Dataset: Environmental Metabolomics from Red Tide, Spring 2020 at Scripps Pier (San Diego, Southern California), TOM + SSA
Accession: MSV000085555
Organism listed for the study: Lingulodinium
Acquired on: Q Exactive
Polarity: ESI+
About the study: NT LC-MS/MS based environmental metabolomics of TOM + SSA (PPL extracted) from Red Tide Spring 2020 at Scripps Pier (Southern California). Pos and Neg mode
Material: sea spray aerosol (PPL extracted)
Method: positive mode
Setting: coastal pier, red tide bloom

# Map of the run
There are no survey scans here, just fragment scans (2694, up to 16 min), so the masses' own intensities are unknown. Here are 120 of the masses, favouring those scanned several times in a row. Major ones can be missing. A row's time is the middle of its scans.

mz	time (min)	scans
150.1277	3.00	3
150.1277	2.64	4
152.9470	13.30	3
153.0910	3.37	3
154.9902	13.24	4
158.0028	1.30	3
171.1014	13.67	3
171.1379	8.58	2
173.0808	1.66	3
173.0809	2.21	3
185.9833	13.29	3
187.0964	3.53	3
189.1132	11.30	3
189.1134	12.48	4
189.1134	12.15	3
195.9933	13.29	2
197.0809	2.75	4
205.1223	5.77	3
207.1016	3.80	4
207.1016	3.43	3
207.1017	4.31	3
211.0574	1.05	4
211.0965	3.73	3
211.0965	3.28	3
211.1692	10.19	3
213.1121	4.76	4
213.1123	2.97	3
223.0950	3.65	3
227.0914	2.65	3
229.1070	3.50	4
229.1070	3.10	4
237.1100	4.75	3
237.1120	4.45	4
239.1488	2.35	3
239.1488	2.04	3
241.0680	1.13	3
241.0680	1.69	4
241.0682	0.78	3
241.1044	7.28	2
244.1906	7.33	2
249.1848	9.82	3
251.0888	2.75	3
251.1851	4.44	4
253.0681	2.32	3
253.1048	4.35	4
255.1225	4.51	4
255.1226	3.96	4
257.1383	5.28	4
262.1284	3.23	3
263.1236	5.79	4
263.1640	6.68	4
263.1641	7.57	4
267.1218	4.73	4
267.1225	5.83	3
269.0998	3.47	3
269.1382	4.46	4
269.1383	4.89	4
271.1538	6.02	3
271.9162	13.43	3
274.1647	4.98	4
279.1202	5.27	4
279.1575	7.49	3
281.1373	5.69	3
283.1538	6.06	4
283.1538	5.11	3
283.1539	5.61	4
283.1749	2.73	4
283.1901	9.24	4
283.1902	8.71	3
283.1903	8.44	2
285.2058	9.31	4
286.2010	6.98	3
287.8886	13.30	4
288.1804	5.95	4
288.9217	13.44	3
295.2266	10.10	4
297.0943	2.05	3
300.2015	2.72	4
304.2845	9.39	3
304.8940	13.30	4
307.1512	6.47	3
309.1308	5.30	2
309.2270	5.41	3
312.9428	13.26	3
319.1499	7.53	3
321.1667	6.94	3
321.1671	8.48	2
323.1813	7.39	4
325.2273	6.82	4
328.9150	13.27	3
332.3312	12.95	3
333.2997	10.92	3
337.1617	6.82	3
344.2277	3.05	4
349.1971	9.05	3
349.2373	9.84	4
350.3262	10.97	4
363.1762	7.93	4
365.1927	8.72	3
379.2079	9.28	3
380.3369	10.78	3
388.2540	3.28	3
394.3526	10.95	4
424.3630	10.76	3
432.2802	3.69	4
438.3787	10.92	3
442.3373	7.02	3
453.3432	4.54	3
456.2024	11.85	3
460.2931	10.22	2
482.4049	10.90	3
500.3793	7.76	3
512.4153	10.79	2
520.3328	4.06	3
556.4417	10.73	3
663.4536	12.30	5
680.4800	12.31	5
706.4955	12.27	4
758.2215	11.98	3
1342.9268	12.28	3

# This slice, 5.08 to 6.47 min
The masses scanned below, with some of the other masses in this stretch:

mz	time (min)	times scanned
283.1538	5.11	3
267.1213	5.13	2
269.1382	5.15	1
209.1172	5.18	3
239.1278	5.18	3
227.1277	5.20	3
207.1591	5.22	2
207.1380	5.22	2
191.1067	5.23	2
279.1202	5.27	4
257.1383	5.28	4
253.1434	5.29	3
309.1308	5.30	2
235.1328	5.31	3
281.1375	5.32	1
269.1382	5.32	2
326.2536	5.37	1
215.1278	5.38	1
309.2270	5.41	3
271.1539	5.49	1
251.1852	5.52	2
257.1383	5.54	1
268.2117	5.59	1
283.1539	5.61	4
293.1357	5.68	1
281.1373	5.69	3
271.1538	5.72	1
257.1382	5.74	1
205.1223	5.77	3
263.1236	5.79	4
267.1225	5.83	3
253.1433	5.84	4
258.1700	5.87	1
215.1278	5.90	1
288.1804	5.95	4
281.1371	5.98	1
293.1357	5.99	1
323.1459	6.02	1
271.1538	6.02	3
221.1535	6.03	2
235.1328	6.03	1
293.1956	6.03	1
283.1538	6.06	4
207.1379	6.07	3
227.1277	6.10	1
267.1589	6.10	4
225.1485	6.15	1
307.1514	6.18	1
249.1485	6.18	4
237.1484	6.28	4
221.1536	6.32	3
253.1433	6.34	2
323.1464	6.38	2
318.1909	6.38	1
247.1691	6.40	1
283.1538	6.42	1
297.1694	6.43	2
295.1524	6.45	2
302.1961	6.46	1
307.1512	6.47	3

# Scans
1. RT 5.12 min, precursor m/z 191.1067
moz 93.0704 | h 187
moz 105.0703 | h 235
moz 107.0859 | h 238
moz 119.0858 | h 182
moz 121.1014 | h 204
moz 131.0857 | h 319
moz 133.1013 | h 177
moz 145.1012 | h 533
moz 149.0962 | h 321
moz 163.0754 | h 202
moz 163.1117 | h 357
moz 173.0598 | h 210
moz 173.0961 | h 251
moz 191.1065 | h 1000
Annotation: Ion formula C12H15O2+; adduct and structure open. (p = 1.00).
Fragment ions:
- 93.0704 C7H9+ loss of C5H6O2
- 105.0703 C8H9+ loss of C4H6O2
- 107.0859 C8H11+ loss of C4H4O2
- 119.0858 C9H11+ loss of C3H4O2
- 131.0857 C10H11+ loss of C2H4O2
- 145.1012 C11H13+ loss of CH2O2
- 163.0754 C10H11O2+ loss of C2H4
- 163.1117 C11H15O+ loss of CO
- 173.0961 C12H13O+ loss of H2O
- 191.1065 C12H15O2+ (precursor)

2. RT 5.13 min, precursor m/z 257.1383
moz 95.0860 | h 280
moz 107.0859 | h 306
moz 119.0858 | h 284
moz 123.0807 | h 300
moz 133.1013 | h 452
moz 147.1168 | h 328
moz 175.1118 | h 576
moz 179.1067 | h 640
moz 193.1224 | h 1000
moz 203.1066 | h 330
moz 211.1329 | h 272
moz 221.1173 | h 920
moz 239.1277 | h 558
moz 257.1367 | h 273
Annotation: Ion formula C13H21O5+; adduct and structure open. (p = 1.00).
Fragment ions:
- 95.0860 C7H11+ loss of C6H10O5
- 107.0859 C8H11+ loss of C5H10O5
- 119.0858 C9H11+ loss of C4H10O5
- 147.1168 C11H15+ loss of C2H6O5
- 175.1118 C12H15O+
- 179.1067 C11H15O2+ loss of C2H6O3
- 193.1224 C12H17O2+ loss of CH2O2 + H2O
- 203.1066 C13H15O2+ loss of 3 H2O
- 211.1329 C12H19O3+ loss of CH2O2
- 221.1173 C13H17O3+ loss of 2 H2O
- 239.1277 C13H19O4+ loss of H2O
- 257.1367 C13H21O5+ (precursor)

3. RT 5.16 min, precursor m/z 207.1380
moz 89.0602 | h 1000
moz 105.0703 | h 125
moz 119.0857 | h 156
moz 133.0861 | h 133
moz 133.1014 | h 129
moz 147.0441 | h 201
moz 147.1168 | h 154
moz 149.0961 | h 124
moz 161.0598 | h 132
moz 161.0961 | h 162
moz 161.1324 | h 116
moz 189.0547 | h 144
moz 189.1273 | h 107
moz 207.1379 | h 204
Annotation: Ion formula C13H19O2+; adduct and structure open. (p = 1.00).
Fragment ions:
- 105.0703 C8H9+ loss of C5H10O2
- 119.0857 C9H11+ loss of C4H8O2
- 147.1168 C11H15+ loss of C2H4O2
- 161.0961 C11H13O+ loss of C2H6O
- 161.1324 C12H17+ loss of CH2O2
- 189.1273 C13H17O+ loss of H2O
- 207.1379 C13H19O2+ (precursor)

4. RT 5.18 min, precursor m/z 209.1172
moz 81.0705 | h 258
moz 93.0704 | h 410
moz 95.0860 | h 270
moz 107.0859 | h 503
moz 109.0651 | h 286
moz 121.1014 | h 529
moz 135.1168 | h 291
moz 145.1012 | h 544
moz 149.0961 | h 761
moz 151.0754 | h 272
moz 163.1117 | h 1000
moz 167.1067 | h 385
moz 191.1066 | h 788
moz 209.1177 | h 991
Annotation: Ion formula C12H17O3+; adduct and structure open. (p = 1.00).
Fragment ions:
- 81.0705 C6H9+ loss of C6H8O3
- 93.0704 C7H9+ loss of C5H8O3
- 95.0860 C7H11+ loss of C5H6O3
- 107.0859 C8H11+ loss of C4H6O3
- 109.0651 C7H9O+ loss of C5H8O2
- 135.1168 C10H15+ loss of C2H2O3
- 145.1012 C11H13+ loss of CH2O2 + H2O
- 151.0754 C9H11O2+ loss of C3H6O
- 163.1117 C11H15O+ loss of CH2O2
- 167.1067 C10H15O2+ loss of C2H2O
- 191.1066 C12H15O2+ loss of H2O
- 209.1177 C12H17O3+ (precursor)

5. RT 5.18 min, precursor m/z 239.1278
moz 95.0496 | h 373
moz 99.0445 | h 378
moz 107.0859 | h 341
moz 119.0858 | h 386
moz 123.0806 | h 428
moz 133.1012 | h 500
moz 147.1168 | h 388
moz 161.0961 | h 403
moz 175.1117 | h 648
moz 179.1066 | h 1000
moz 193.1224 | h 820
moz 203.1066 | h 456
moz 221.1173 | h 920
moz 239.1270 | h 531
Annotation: Ion formula C13H19O4+; adduct and structure open. (p = 1.00).
Fragment ions:
- 95.0496 C6H7O+ loss of C7H12O3
- 99.0445 C5H7O2+ loss of C8H12O2
- 107.0859 C8H11+ loss of C5H8O4
- 119.0858 C9H11+ loss of C4H8O4
- 147.1168 C11H15+ loss of C2H4O4
- 161.0961 C11H13O+ loss of C2H6O3
- 175.1117 C12H15O+ loss of CH2O2 + H2O
- 179.1066 C11H15O2+ loss of C2H4O2
- 193.1224 C12H17O2+ loss of CH2O2
- 203.1066 C13H15O2+ loss of 2 H2O
- 221.1173 C13H17O3+ loss of H2O
- 239.1270 C13H19O4+ (precursor)

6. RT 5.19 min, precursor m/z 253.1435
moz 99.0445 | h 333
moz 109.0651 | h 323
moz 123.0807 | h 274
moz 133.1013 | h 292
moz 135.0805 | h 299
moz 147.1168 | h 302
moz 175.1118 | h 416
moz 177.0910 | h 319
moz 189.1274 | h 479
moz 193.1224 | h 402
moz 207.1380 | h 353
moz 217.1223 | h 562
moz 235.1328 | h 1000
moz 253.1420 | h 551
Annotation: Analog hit: artemisinin | CC1CCC2C(C)C(=O)OC3OC4(C)CCC1C32OO4 | [M+H-H2O]+ | delta -12.0000 | -C. Ion formula C14H21O4+. The link is tentative.
Fragment ions:
- 99.0445 C5H7O2+ loss of C9H14O2
- 109.0651 C7H9O+ loss of C7H12O3
- 147.1168 C11H15+ loss of C3H6O4
- 175.1118 C12H15O+ loss of C2H6O3
- 177.0910 C11H13O2+ loss of C3H8O2
- 189.1274 C13H17O+ loss of CH2O2 + H2O
- 193.1224 C12H17O2+ loss of C2H4O2
- 207.1380 C13H19O2+ loss of CH2O2
- 217.1223 C14H17O2+ loss of 2 H2O
- 235.1328 C14H19O3+ loss of H2O
- 253.1420 C14H21O4+ (precursor)

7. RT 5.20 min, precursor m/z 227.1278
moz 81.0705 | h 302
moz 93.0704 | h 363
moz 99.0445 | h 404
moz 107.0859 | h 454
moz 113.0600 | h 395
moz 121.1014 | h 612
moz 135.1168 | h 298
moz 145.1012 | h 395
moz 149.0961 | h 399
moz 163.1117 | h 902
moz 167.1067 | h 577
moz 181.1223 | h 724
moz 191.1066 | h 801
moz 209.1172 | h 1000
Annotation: C12H19O4+; most likely C12H18O4 as [M+H]+. No structure assigned. (p = 0.84).
Fragment ions:
- 81.0705 C6H9+ loss of C6H10O4
- 93.0704 C7H9+ loss of C5H10O4
- 99.0445 C5H7O2+ loss of C7H12O2
- 107.0859 C8H11+ loss of C4H8O4
- 113.0600 C6H9O2+ loss of C6H10O2
- 135.1168 C10H15+ loss of C2H4O4
- 145.1012 C11H13+
- 163.1117 C11H15O+ loss of CH2O2 + H2O
- 167.1067 C10H15O2+ loss of C2H4O2
- 181.1223 C11H17O2+ loss of CH2O2
- 191.1066 C12H15O2+ loss of 2 H2O
- 209.1172 C12H17O3+ loss of H2O

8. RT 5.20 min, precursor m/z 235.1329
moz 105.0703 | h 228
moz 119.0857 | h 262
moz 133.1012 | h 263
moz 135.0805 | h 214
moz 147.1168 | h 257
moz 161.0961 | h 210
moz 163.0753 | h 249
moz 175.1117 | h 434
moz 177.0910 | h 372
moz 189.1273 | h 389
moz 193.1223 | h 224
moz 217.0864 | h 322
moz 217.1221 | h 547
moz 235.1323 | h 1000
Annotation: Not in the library, but it fragments like Eremofortin B (C=C(C)C1CC2(C)C(=CC1=O)C1OC1C(O)C2C) offset by -14.0157 = -CH2. That gives C14H18O3 ([M+H]+). Treat the relationship as a lead only.
Fragment ions:
- 105.0703 C8H9+ loss of C6H10O3
- 119.0857 C9H11+ loss of C5H8O3
- 147.1168 C11H15+ loss of C3H4O3
- 161.0961 C11H13O+ loss of C3H6O2
- 163.0753 C10H11O2+ loss of C4H8O
- 175.1117 C12H15O+ loss of C2H4O2
- 177.0910 C11H13O2+ loss of C3H6O
- 189.1273 C13H17O+ loss of CH2O2
- 217.1221 C14H17O2+ loss of H2O
- 235.1323 C14H19O3+ (precursor)

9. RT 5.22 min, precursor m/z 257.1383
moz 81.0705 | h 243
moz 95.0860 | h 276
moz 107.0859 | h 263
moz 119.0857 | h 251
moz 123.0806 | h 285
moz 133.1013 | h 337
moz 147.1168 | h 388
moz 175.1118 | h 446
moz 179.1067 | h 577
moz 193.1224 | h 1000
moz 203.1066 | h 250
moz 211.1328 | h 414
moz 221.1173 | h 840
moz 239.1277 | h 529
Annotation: Ion formula C13H21O5+; adduct and structure open. (p = 1.00).
Fragment ions:
- 81.0705 C6H9+ loss of C7H12O5
- 95.0860 C7H11+ loss of C6H10O5
- 107.0859 C8H11+ loss of C5H10O5
- 119.0857 C9H11+ loss of C4H10O5
- 147.1168 C11H15+ loss of C2H6O5
- 175.1118 C12H15O+
- 179.1067 C11H15O2+ loss of C2H6O3
- 193.1224 C12H17O2+ loss of CH2O2 + H2O
- 203.1066 C13H15O2+ loss of 3 H2O
- 211.1328 C12H19O3+ loss of CH2O2
- 221.1173 C13H17O3+ loss of 2 H2O
- 239.1277 C13H19O4+ loss of H2O

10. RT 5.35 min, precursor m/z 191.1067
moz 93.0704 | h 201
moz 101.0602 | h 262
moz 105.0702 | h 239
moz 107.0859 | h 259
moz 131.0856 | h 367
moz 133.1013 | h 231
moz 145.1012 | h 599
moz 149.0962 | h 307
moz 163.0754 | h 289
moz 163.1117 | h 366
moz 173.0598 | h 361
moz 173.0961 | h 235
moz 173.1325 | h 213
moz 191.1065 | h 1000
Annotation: Ion formula C12H15O2+; adduct and structure open. (p = 1.00).
Fragment ions:
- 93.0704 C7H9+ loss of C5H6O2
- 101.0602 C5H9O2+ loss of C7H6
- 105.0702 C8H9+ loss of C4H6O2
- 107.0859 C8H11+ loss of C4H4O2
- 131.0856 C10H11+ loss of C2H4O2
- 145.1012 C11H13+ loss of CH2O2
- 163.0754 C10H11O2+ loss of C2H4
- 163.1117 C11H15O+ loss of CO
- 173.0961 C12H13O+ loss of H2O
- 191.1065 C12H15O2+ (precursor)

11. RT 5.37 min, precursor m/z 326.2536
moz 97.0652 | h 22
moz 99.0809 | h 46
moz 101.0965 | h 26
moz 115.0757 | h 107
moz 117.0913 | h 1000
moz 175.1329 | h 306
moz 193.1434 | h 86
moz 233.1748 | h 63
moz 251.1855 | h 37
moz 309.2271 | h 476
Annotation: [M+NH4]+ of C15H32O6; a weak lead is PPG (5), CC(O)COC(C)COC(C)COC(C)COC(C)CO or something close to it. (p = 0.57).
Possible structures for C15H32O6 [M+NH4]+ (probability):
- PPG (5), CC(O)COC(C)COC(C)COC(C)COC(C)CO 33%
- OCCCOCCCOCCCOCCCOCCCO 22%
- CC(O)COCC(C)OCC(C)OCC(C)OCC(C)O (in silico) 6%
- CC(O)COC(C)COCC(C)OCC(C)OCC(C)O 4%
- CC(O)COCC(C)OC(C)COCC(C)OC(C)CO 3%
- not listed 32%
Fragment ions:
- 99.0809 C6H11O+
- 115.0757 C6H11O2+
- 117.0913 C6H13O2+
- 175.1329 C9H19O3+
- 193.1434 C9H21O4+ loss of C6H15NO2
- 233.1748 C12H25O4+
- 309.2271 C15H33O6+ loss of NH3

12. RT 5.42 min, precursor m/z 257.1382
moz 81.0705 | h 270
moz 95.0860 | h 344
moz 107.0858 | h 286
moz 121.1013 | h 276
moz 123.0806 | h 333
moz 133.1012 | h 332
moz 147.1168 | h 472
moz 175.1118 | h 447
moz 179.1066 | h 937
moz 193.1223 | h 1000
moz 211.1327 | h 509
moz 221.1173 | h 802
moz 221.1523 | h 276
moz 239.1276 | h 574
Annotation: C13H21O5+; most likely C13H20O5 as [M+H]+. No structure assigned. (p = 0.87).
Fragment ions:
- 81.0705 C6H9+ loss of C7H12O5
- 95.0860 C7H11+ loss of C6H10O5
- 107.0858 C8H11+ loss of C5H10O5
- 147.1168 C11H15+ loss of C2H6O5
- 175.1118 C12H15O+
- 179.1066 C11H15O2+ loss of C2H6O3
- 193.1223 C12H17O2+ loss of CH2O2 + H2O
- 211.1327 C12H19O3+ loss of CH2O2
- 221.1173 C13H17O3+ loss of 2 H2O
- 239.1276 C13H19O4+ loss of H2O

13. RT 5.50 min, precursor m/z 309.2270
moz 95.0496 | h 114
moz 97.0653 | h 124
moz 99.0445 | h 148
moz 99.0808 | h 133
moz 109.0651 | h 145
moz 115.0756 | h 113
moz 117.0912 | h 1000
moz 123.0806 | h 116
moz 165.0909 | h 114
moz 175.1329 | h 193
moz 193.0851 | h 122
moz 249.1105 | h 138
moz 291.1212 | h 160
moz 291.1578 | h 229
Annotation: Elutes with scan 11, and the two masses fit one molecule, C15H32O6, as [M+NH4]+ there and [M+H]+ here. The ion is then C15H33O6+.
Fragment ions:
- 95.0496 C6H7O+
- 97.0653 C6H9O+
- 99.0445 C5H7O2+
- 99.0808 C6H11O+
- 109.0651 C7H9O+
- 115.0756 C6H11O2+
- 117.0912 C6H13O2+ loss of C9H20O4
- 165.0909 C10H13O2+
- 175.1329 C9H19O3+ loss of C6H14O3

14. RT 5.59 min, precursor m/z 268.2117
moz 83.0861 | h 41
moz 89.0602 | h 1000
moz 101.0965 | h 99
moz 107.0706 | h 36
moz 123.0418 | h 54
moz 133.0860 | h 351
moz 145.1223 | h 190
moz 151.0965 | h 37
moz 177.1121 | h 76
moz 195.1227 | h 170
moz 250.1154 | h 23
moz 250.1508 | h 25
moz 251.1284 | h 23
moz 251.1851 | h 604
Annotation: Best structure, with high confidence: Tetraethyleneglycol monobutyl ether, CCCCOCCOCCOCCOCCO (C12H26O5, [M+NH4]+). (p = 0.92).
Possible structures for C12H26O5 [M+NH4]+ (probability):
- Tetraethyleneglycol monobutyl ether, CCCCOCCOCCOCCOCCO 92%
- not listed 8%
Fragment ions:
- 83.0861 C6H11+
- 89.0602 C4H9O2+ (*CCOCCO)
- 101.0965 C6H13O+ (*CCOCCCC)
- 145.1223 C8H17O2+ (*CCOCCOCCCC)
- 195.1227 C8H19O5+ (*OCCOCCOCCOCCO)
- 251.1851 C12H27O5+ loss of NH3

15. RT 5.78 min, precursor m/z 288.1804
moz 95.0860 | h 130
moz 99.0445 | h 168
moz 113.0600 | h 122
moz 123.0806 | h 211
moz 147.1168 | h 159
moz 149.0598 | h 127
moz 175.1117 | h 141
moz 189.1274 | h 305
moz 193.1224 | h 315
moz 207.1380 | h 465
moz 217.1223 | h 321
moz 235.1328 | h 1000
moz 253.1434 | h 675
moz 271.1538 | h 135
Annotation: C14H26NO5+; most likely C14H22O5 as [M+NH4]+. No structure assigned. (p = 0.95).
Fragment ions:
- 95.0860 C7H11+ loss of C7H15NO5
- 99.0445 C5H7O2+ loss of C9H19NO3
- 113.0600 C6H9O2+ loss of C8H17NO3
- 147.1168 C11H15+
- 149.0598 C9H9O2+
- 175.1117 C12H15O+
- 189.1274 C13H17O+
- 193.1224 C12H17O2+
- 207.1380 C13H19O2+
- 217.1223 C14H17O2+
- 235.1328 C14H19O3+ loss of 2 H2O + NH3
- 253.1434 C14H21O4+ loss of H2O + NH3
- 271.1538 C14H23O5+ loss of NH3

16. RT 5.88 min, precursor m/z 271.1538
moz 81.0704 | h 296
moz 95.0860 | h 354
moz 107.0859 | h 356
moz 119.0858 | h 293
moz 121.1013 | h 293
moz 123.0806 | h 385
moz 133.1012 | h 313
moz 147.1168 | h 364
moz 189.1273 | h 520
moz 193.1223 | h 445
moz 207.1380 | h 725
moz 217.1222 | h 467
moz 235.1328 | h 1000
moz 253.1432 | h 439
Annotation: Elutes with scan 15, and together they fit one molecule, C14H22O5, as [M+NH4]+ there and [M+H]+ here. That would make the ion C14H23O5+.
Fragment ions:
- 81.0704 C6H9+ loss of C8H14O5
- 95.0860 C7H11+ loss of C7H12O5
- 107.0859 C8H11+ loss of C6H12O5
- 119.0858 C9H11+ loss of C5H12O5
- 147.1168 C11H15+ loss of C3H8O5
- 189.1273 C13H17O+
- 193.1223 C12H17O2+ loss of C2H6O3
- 207.1380 C13H19O2+ loss of CH2O2 + H2O
- 217.1222 C14H17O2+ loss of 3 H2O
- 235.1328 C14H19O3+ loss of 2 H2O
- 253.1432 C14H21O4+ loss of H2O

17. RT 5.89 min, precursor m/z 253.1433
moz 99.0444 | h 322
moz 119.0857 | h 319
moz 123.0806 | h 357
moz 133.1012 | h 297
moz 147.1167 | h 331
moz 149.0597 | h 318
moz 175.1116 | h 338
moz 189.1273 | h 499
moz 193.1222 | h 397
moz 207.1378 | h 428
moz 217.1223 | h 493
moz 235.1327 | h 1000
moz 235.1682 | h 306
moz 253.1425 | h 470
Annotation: Ion formula C14H21O4+; adduct and structure open. (p = 1.00).
Fragment ions:
- 99.0444 C5H7O2+ loss of C9H14O2
- 119.0857 C9H11+ loss of C5H10O4
- 147.1167 C11H15+ loss of C3H6O4
- 149.0597 C9H9O2+ loss of C5H12O2
- 175.1116 C12H15O+ loss of C2H6O3
- 189.1273 C13H17O+ loss of CH2O2 + H2O
- 193.1222 C12H17O2+ loss of C2H4O2
- 207.1378 C13H19O2+ loss of CH2O2
- 217.1223 C14H17O2+ loss of 2 H2O
- 235.1327 C14H19O3+ loss of H2O
- 253.1425 C14H21O4+ (precursor)

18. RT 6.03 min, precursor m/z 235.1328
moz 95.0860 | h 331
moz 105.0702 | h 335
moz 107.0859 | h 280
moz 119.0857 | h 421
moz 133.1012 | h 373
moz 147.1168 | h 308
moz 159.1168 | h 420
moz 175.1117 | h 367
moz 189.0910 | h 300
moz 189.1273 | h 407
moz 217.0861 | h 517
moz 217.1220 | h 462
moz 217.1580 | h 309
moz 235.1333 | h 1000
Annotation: Ion formula C14H19O3+; adduct and structure open. (p = 1.00).
Fragment ions:
- 95.0860 C7H11+ loss of C7H8O3
- 105.0702 C8H9+ loss of C6H10O3
- 107.0859 C8H11+ loss of C6H8O3
- 119.0857 C9H11+ loss of C5H8O3
- 147.1168 C11H15+ loss of C3H4O3
- 159.1168 C12H15+ loss of C2H4O3
- 175.1117 C12H15O+ loss of C2H4O2
- 189.0910 C12H13O2+ loss of C2H6O
- 189.1273 C13H17O+ loss of CH2O2
- 217.1220 C14H17O2+ loss of H2O
- 235.1333 C14H19O3+ (precursor)

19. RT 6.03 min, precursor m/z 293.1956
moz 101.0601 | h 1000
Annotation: C14H29O6+; most likely C14H28O6 as [M+H]+. No structure assigned. (p = 0.97).
Possible structures for C14H28O6 [M+H]+ (probability):
- CCC(=O)OCCOCCOCCOCCOC(C)C (in silico) 5%
- CC(=O)OCC(C)OCC(C)OCC(C)OCC(C)O (in silico) 4%
- CC(=O)OC(C)COC(C)COC(C)COC(C)CO (in silico) 3%
- not listed 88%
Fragment ions:
- 101.0601 C5H9O2+ loss of C9H20O4

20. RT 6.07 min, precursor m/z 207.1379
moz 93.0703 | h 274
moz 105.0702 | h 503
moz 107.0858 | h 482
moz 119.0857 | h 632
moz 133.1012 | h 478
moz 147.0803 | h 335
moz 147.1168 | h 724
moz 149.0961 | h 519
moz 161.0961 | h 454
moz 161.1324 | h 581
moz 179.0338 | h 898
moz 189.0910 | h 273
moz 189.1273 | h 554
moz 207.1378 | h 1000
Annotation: Ion formula C13H19O2+; adduct and structure open. (p = 0.99).
Fragment ions:
- 93.0703 C7H9+ loss of C6H10O2
- 105.0702 C8H9+ loss of C5H10O2
- 107.0858 C8H11+ loss of C5H8O2
- 119.0857 C9H11+ loss of C4H8O2
- 147.0803 C10H11O+ loss of C3H8O
- 147.1168 C11H15+ loss of C2H4O2
- 161.0961 C11H13O+ loss of C2H6O
- 161.1324 C12H17+ loss of CH2O2
- 189.1273 C13H17O+ loss of H2O
- 207.1378 C13H19O2+ (precursor)

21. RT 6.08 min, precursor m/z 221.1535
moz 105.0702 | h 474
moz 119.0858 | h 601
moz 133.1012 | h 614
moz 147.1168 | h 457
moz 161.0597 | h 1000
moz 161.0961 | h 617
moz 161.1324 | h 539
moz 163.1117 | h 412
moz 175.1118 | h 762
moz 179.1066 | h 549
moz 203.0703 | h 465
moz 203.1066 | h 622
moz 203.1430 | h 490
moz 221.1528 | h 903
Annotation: Ion formula C14H21O2+; adduct and structure open. (p = 1.00).
Fragment ions:
- 105.0702 C8H9+ loss of C6H12O2
- 119.0858 C9H11+ loss of C5H10O2
- 147.1168 C11H15+ loss of C3H6O2
- 161.0961 C11H13O+ loss of C3H8O
- 161.1324 C12H17+ loss of C2H4O2
- 163.1117 C11H15O+ loss of C3H6O
- 175.1118 C12H15O+ loss of C2H6O
- 179.1066 C11H15O2+ loss of C3H6
- 203.1430 C14H19O+ loss of H2O
- 221.1528 C14H21O2+ (precursor)

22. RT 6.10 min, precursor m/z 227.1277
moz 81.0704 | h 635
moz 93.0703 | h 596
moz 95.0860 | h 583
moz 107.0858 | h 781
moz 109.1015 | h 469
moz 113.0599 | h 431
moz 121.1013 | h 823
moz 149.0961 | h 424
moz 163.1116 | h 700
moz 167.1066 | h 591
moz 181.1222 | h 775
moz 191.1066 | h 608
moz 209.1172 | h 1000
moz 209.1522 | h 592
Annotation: C12H19O4+; most likely C12H18O4 as [M+H]+. No structure assigned. (p = 0.85).
Fragment ions:
- 81.0704 C6H9+ loss of C6H10O4
- 93.0703 C7H9+ loss of C5H10O4
- 95.0860 C7H11+ loss of C5H8O4
- 107.0858 C8H11+ loss of C4H8O4
- 109.1015 C8H13+ loss of C4H6O4
- 113.0599 C6H9O2+ loss of C6H10O2
- 163.1116 C11H15O+ loss of CH2O2 + H2O
- 167.1066 C10H15O2+ loss of C2H4O2
- 181.1222 C11H17O2+ loss of CH2O2
- 191.1066 C12H15O2+ loss of 2 H2O
- 209.1172 C12H17O3+ loss of H2O

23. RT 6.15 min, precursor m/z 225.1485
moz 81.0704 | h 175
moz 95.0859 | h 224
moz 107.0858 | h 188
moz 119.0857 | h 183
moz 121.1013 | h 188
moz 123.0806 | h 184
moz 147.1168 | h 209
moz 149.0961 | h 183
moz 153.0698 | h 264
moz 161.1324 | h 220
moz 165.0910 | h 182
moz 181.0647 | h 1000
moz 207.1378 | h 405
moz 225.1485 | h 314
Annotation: Ion formula C13H21O3+; adduct and structure open. (p = 1.00).
Fragment ions:
- 81.0704 C6H9+ loss of C7H12O3
- 95.0859 C7H11+ loss of C6H10O3
- 107.0858 C8H11+ loss of C5H10O3
- 119.0857 C9H11+ loss of C4H10O3
- 147.1168 C11H15+ loss of C2H6O3
- 161.1324 C12H17+ loss of CH2O2 + H2O
- 165.0910 C10H13O2+ loss of C3H8O
- 207.1378 C13H19O2+ loss of H2O
- 225.1485 C13H21O3+ (precursor)

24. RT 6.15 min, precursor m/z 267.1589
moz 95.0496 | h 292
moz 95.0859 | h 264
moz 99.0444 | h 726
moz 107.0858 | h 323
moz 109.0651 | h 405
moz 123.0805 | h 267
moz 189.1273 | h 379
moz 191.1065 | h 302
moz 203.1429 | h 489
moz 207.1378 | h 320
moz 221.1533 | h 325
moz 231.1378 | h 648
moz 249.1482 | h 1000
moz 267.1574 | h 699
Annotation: Losses from the precursor: H2O to 249.1482, 2 H2O to 231.1378, CH2O2 to 221.1533, CH2O2 + H2O to 203.1429. Candidate ion formulas, none certain: C15H23O4+ 0.96. If C15H23O4+: fragments: 249.1482 C15H21O3+, 231.1378 C15H19O2+, 221.1533 C14H21O2+, 207.1378 C13H19O2+, 203.1429 C14H19O+, 191.1065 C12H15O2+, 189.1273 C13H17O+, 109.0651 C7H9O+, 107.0858 C8H11+, 99.0444 C5H7O2+, 95.0859 C7H11+, 95.0496 C6H7O+. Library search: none. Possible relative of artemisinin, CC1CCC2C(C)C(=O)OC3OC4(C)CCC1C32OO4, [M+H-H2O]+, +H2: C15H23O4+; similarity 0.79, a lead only.

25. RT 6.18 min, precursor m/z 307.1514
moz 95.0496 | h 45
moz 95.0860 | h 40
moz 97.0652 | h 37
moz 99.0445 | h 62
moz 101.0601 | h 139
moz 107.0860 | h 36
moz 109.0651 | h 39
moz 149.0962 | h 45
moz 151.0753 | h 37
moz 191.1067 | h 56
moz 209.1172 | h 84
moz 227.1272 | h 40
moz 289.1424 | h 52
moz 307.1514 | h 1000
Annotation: C15H24NaO5+; most likely C15H24O5 as [M+Na]+. No structure assigned. (p = 0.82).
Fragment ions:
- 95.0496 C6H7O+
- 95.0860 C7H11+
- 97.0652 C6H9O+
- 99.0445 C5H7O2+
- 101.0601 C5H9O2+
- 107.0860 C8H11+
- 109.0651 C7H9O+ loss of C8H15NaO4
- 151.0753 C9H11O2+ loss of C6H13NaO3
- 191.1067 C12H15O2+
- 209.1172 C12H17O3+ loss of C3H7NaO2
- 289.1424 C15H22NaO4+ loss of H2O
- 307.1514 C15H24NaO5+ (precursor)

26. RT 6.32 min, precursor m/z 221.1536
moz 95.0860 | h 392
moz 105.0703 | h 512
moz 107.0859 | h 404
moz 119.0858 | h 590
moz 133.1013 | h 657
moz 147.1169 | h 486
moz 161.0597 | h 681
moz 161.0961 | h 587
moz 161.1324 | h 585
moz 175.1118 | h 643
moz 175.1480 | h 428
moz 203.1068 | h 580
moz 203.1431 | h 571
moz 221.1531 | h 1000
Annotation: Ion formula C14H21O2+; adduct and structure open. (p = 1.00).
Fragment ions:
- 95.0860 C7H11+ loss of C7H10O2
- 105.0703 C8H9+ loss of C6H12O2
- 107.0859 C8H11+ loss of C6H10O2
- 119.0858 C9H11+ loss of C5H10O2
- 147.1169 C11H15+ loss of C3H6O2
- 161.0961 C11H13O+ loss of C3H8O
- 161.1324 C12H17+ loss of C2H4O2
- 175.1118 C12H15O+ loss of C2H6O
- 175.1480 C13H19+ loss of CH2O2
- 203.1431 C14H19O+ loss of H2O
- 221.1531 C14H21O2+ (precursor)

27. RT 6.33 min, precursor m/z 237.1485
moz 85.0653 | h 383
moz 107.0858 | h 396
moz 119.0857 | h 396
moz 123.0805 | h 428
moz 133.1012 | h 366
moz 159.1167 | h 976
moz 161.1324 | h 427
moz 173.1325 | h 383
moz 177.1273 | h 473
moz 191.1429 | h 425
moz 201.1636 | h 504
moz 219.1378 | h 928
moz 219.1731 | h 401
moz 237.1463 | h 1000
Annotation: Losses from the precursor: H2O to 219.1378, CH2O2 to 191.1429, C2H4O2 to 177.1273, CH2O2 + H2O to 173.1325. Fragments with one fitting formula: 173.1325 C13H17+, 161.1324 C12H17+, 159.1167 C12H15+, 119.0857 C9H11+, 107.0858 C8H11+, 85.0653 C5H9O+. No confident formula. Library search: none.

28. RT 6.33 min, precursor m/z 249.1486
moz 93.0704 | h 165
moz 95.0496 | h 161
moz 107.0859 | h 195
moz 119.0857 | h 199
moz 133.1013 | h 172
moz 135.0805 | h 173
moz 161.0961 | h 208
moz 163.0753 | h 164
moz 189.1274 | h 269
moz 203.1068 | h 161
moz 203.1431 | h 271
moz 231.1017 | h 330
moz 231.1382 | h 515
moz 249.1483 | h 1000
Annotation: C15H21O3+; most likely C15H20O3 as [M+H]+. No structure assigned. (p = 0.80).
Fragment ions:
- 93.0704 C7H9+ loss of C8H12O3
- 95.0496 C6H7O+ loss of C9H14O2
- 107.0859 C8H11+ loss of C7H10O3
- 119.0857 C9H11+ loss of C6H10O3
- 161.0961 C11H13O+ loss of C4H8O2
- 163.0753 C10H11O2+ loss of C5H10O
- 189.1274 C13H17O+ loss of C2H4O2
- 203.1068 C13H15O2+ loss of C2H6O
- 203.1431 C14H19O+ loss of CH2O2
- 231.1382 C15H19O2+ loss of H2O
- 249.1483 C15H21O3+ (precursor)

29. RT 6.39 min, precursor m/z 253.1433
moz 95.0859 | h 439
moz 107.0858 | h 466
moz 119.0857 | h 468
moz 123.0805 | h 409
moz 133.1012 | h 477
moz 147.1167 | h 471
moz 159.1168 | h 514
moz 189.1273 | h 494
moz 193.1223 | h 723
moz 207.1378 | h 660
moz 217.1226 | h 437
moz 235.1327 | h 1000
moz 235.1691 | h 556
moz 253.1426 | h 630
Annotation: Ion formula C14H21O4+; adduct and structure open. (p = 1.00).
Fragment ions:
- 95.0859 C7H11+ loss of C7H10O4
- 107.0858 C8H11+ loss of C6H10O4
- 119.0857 C9H11+ loss of C5H10O4
- 147.1167 C11H15+ loss of C3H6O4
- 159.1168 C12H15+ loss of C2H6O4
- 189.1273 C13H17O+ loss of CH2O2 + H2O
- 193.1223 C12H17O2+ loss of C2H4O2
- 207.1378 C13H19O2+ loss of CH2O2
- 217.1226 C14H17O2+ loss of 2 H2O
- 235.1327 C14H19O3+ loss of H2O
- 253.1426 C14H21O4+ (precursor)

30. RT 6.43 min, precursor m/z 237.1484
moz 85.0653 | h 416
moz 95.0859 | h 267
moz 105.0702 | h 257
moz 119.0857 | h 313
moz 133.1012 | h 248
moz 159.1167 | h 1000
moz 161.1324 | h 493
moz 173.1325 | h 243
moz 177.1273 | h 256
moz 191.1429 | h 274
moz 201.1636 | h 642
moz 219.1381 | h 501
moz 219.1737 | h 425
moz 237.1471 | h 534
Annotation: Losses from the precursor: H2O to 219.1381, CH2O2 to 191.1429, C2H4O2 to 177.1273, CH2O2 + H2O to 173.1325. Fragments with one fitting formula: 173.1325 C13H17+, 161.1324 C12H17+, 159.1167 C12H15+, 119.0857 C9H11+, 105.0702 C8H9+, 95.0859 C7H11+, 85.0653 C5H9O+. No confident formula. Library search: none.

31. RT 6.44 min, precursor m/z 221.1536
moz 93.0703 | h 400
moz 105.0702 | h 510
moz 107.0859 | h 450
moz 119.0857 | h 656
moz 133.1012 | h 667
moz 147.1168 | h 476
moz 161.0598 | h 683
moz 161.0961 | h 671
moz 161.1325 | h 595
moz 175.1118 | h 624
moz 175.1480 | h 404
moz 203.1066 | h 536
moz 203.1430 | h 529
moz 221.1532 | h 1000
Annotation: Ion formula C14H21O2+; adduct and structure open. (p = 1.00).
Fragment ions:
- 93.0703 C7H9+ loss of C7H12O2
- 105.0702 C8H9+ loss of C6H12O2
- 107.0859 C8H11+ loss of C6H10O2
- 119.0857 C9H11+ loss of C5H10O2
- 147.1168 C11H15+ loss of C3H6O2
- 161.0961 C11H13O+ loss of C3H8O
- 161.1325 C12H17+ loss of C2H4O2
- 175.1118 C12H15O+ loss of C2H6O
- 175.1480 C13H19+ loss of CH2O2
- 203.1430 C14H19O+ loss of H2O
- 221.1532 C14H21O2+ (precursor)

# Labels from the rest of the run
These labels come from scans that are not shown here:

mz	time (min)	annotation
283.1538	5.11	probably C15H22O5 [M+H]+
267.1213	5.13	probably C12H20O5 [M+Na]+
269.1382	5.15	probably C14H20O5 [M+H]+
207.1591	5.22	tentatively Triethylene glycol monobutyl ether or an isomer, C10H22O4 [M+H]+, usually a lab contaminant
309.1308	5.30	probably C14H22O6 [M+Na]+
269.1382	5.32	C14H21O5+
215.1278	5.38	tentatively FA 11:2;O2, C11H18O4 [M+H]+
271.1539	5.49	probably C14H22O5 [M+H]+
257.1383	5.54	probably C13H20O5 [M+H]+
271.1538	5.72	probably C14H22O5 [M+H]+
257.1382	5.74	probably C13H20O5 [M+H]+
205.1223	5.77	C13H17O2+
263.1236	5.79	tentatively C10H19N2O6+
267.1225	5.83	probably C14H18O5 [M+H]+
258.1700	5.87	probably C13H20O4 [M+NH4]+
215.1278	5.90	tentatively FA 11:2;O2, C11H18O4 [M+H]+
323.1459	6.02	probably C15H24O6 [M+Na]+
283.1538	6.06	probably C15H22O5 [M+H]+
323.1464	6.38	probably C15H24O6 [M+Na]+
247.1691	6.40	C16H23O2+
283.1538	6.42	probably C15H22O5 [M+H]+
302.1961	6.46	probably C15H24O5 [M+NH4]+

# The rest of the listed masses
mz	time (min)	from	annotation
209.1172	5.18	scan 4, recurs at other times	C12H17O3+ (perhaps background, or a peak's tail)
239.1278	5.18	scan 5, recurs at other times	C13H19O4+ (perhaps background, or a peak's tail)
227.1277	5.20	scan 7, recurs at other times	probably C12H18O4 [M+H]+ (perhaps background, or a peak's tail)
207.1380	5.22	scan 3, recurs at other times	C13H19O2+ (perhaps background, or a peak's tail)
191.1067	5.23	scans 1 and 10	C12H15O2+
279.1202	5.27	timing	probably [M+Na]+ of the molecule that gives 257.1383 (C13H20O5)
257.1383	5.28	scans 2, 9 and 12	probably C13H20O5 [M+H]+
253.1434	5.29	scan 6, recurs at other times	C14H21O4+ (perhaps background, or a peak's tail)
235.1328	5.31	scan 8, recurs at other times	probably C14H18O3 [M+H]+ (perhaps background, or a peak's tail)
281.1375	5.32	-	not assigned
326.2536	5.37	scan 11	tentatively PPG (5) or an isomer, C15H32O6 [M+NH4]+, usually a lab contaminant
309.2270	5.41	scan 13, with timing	probably [M+H]+ of the molecule that gives 326.2536 (tentatively PPG (5) or an isomer), usually a lab contaminant
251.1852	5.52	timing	probably [M+H]+ of the molecule that gives 268.2117 (Tetraethyleneglycol monobutyl ether), usually a lab contaminant
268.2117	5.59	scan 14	Tetraethyleneglycol monobutyl ether, C12H26O5 [M+NH4]+, usually a lab contaminant
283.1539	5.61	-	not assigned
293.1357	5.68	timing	probably [M+Na]+ of the molecule that gives 271.1538 (C14H22O5)
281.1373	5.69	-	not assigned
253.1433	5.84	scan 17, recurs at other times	C14H21O4+ (perhaps background, or a peak's tail)
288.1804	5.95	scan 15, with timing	probably [M+NH4]+ of the molecule that gives 271.1538 (C14H22O5)
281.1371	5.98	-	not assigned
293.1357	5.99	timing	probably [M+Na]+ of the molecule that gives 271.1538 (C14H22O5)
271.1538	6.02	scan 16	probably C14H22O5 [M+H]+
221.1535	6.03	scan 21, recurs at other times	C14H21O2+ (perhaps background, or a peak's tail)
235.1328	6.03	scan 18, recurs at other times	C14H19O3+ (perhaps background, or a peak's tail)
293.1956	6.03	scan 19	probably C14H28O6 [M+H]+
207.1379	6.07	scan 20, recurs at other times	C13H19O2+ (perhaps background, or a peak's tail)
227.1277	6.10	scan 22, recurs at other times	probably C12H18O4 [M+H]+ (perhaps background, or a peak's tail)
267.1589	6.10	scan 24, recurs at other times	not assigned (perhaps background, or a peak's tail)
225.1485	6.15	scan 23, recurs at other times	C13H21O3+ (perhaps background, or a peak's tail)
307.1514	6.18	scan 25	probably C15H24O5 [M+Na]+
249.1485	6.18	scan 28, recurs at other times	probably C15H20O3 [M+H]+ (perhaps background, or a peak's tail)
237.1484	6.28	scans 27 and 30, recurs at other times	not assigned (perhaps background, or a peak's tail)
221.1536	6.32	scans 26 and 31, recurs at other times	C14H21O2+ (perhaps background, or a peak's tail)
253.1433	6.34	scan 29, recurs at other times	C14H21O4+ (perhaps background, or a peak's tail)
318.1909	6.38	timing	probably [M+NH4]+ of the molecule that gives 323.1464 (C15H24O6)
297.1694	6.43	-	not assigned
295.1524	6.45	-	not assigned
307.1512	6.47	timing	probably [M+Na]+ of the molecule that gives 302.1961 (C15H24O5)

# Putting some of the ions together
- At 5.28 min, 2 masses probably come from one molecule, C13H20O5: 257.1383 [M+H]+ and 279.1202 [M+Na]+.
- At 5.37 min, 2 masses probably come from one molecule, tentatively PPG (5) or an isomer (C15H32O6), usually a lab contaminant: 326.2536 [M+NH4]+ and 309.2270 [M+H]+.
- At 5.59 min, 2 masses probably come from one molecule, Tetraethyleneglycol monobutyl ether (C12H26O5), usually a lab contaminant: 268.2117 [M+NH4]+ and 251.1852 [M+H]+.
- At 5.72 min, 2 masses probably come from one molecule, C14H22O5: 271.1538 [M+H]+ and 293.1357 [M+Na]+.
- At 6.02 min, 3 masses probably come from one molecule, C14H22O5: 271.1538 [M+H]+, 293.1357 [M+Na]+ and 288.1804 [M+NH4]+.
- At 6.38 min, 2 masses probably come from one molecule, C15H24O6: 323.1464 [M+Na]+ and 318.1909 [M+NH4]+.
- At 6.46 min, 2 masses probably come from one molecule, C15H24O5: 302.1961 [M+NH4]+ and 307.1512 [M+Na]+.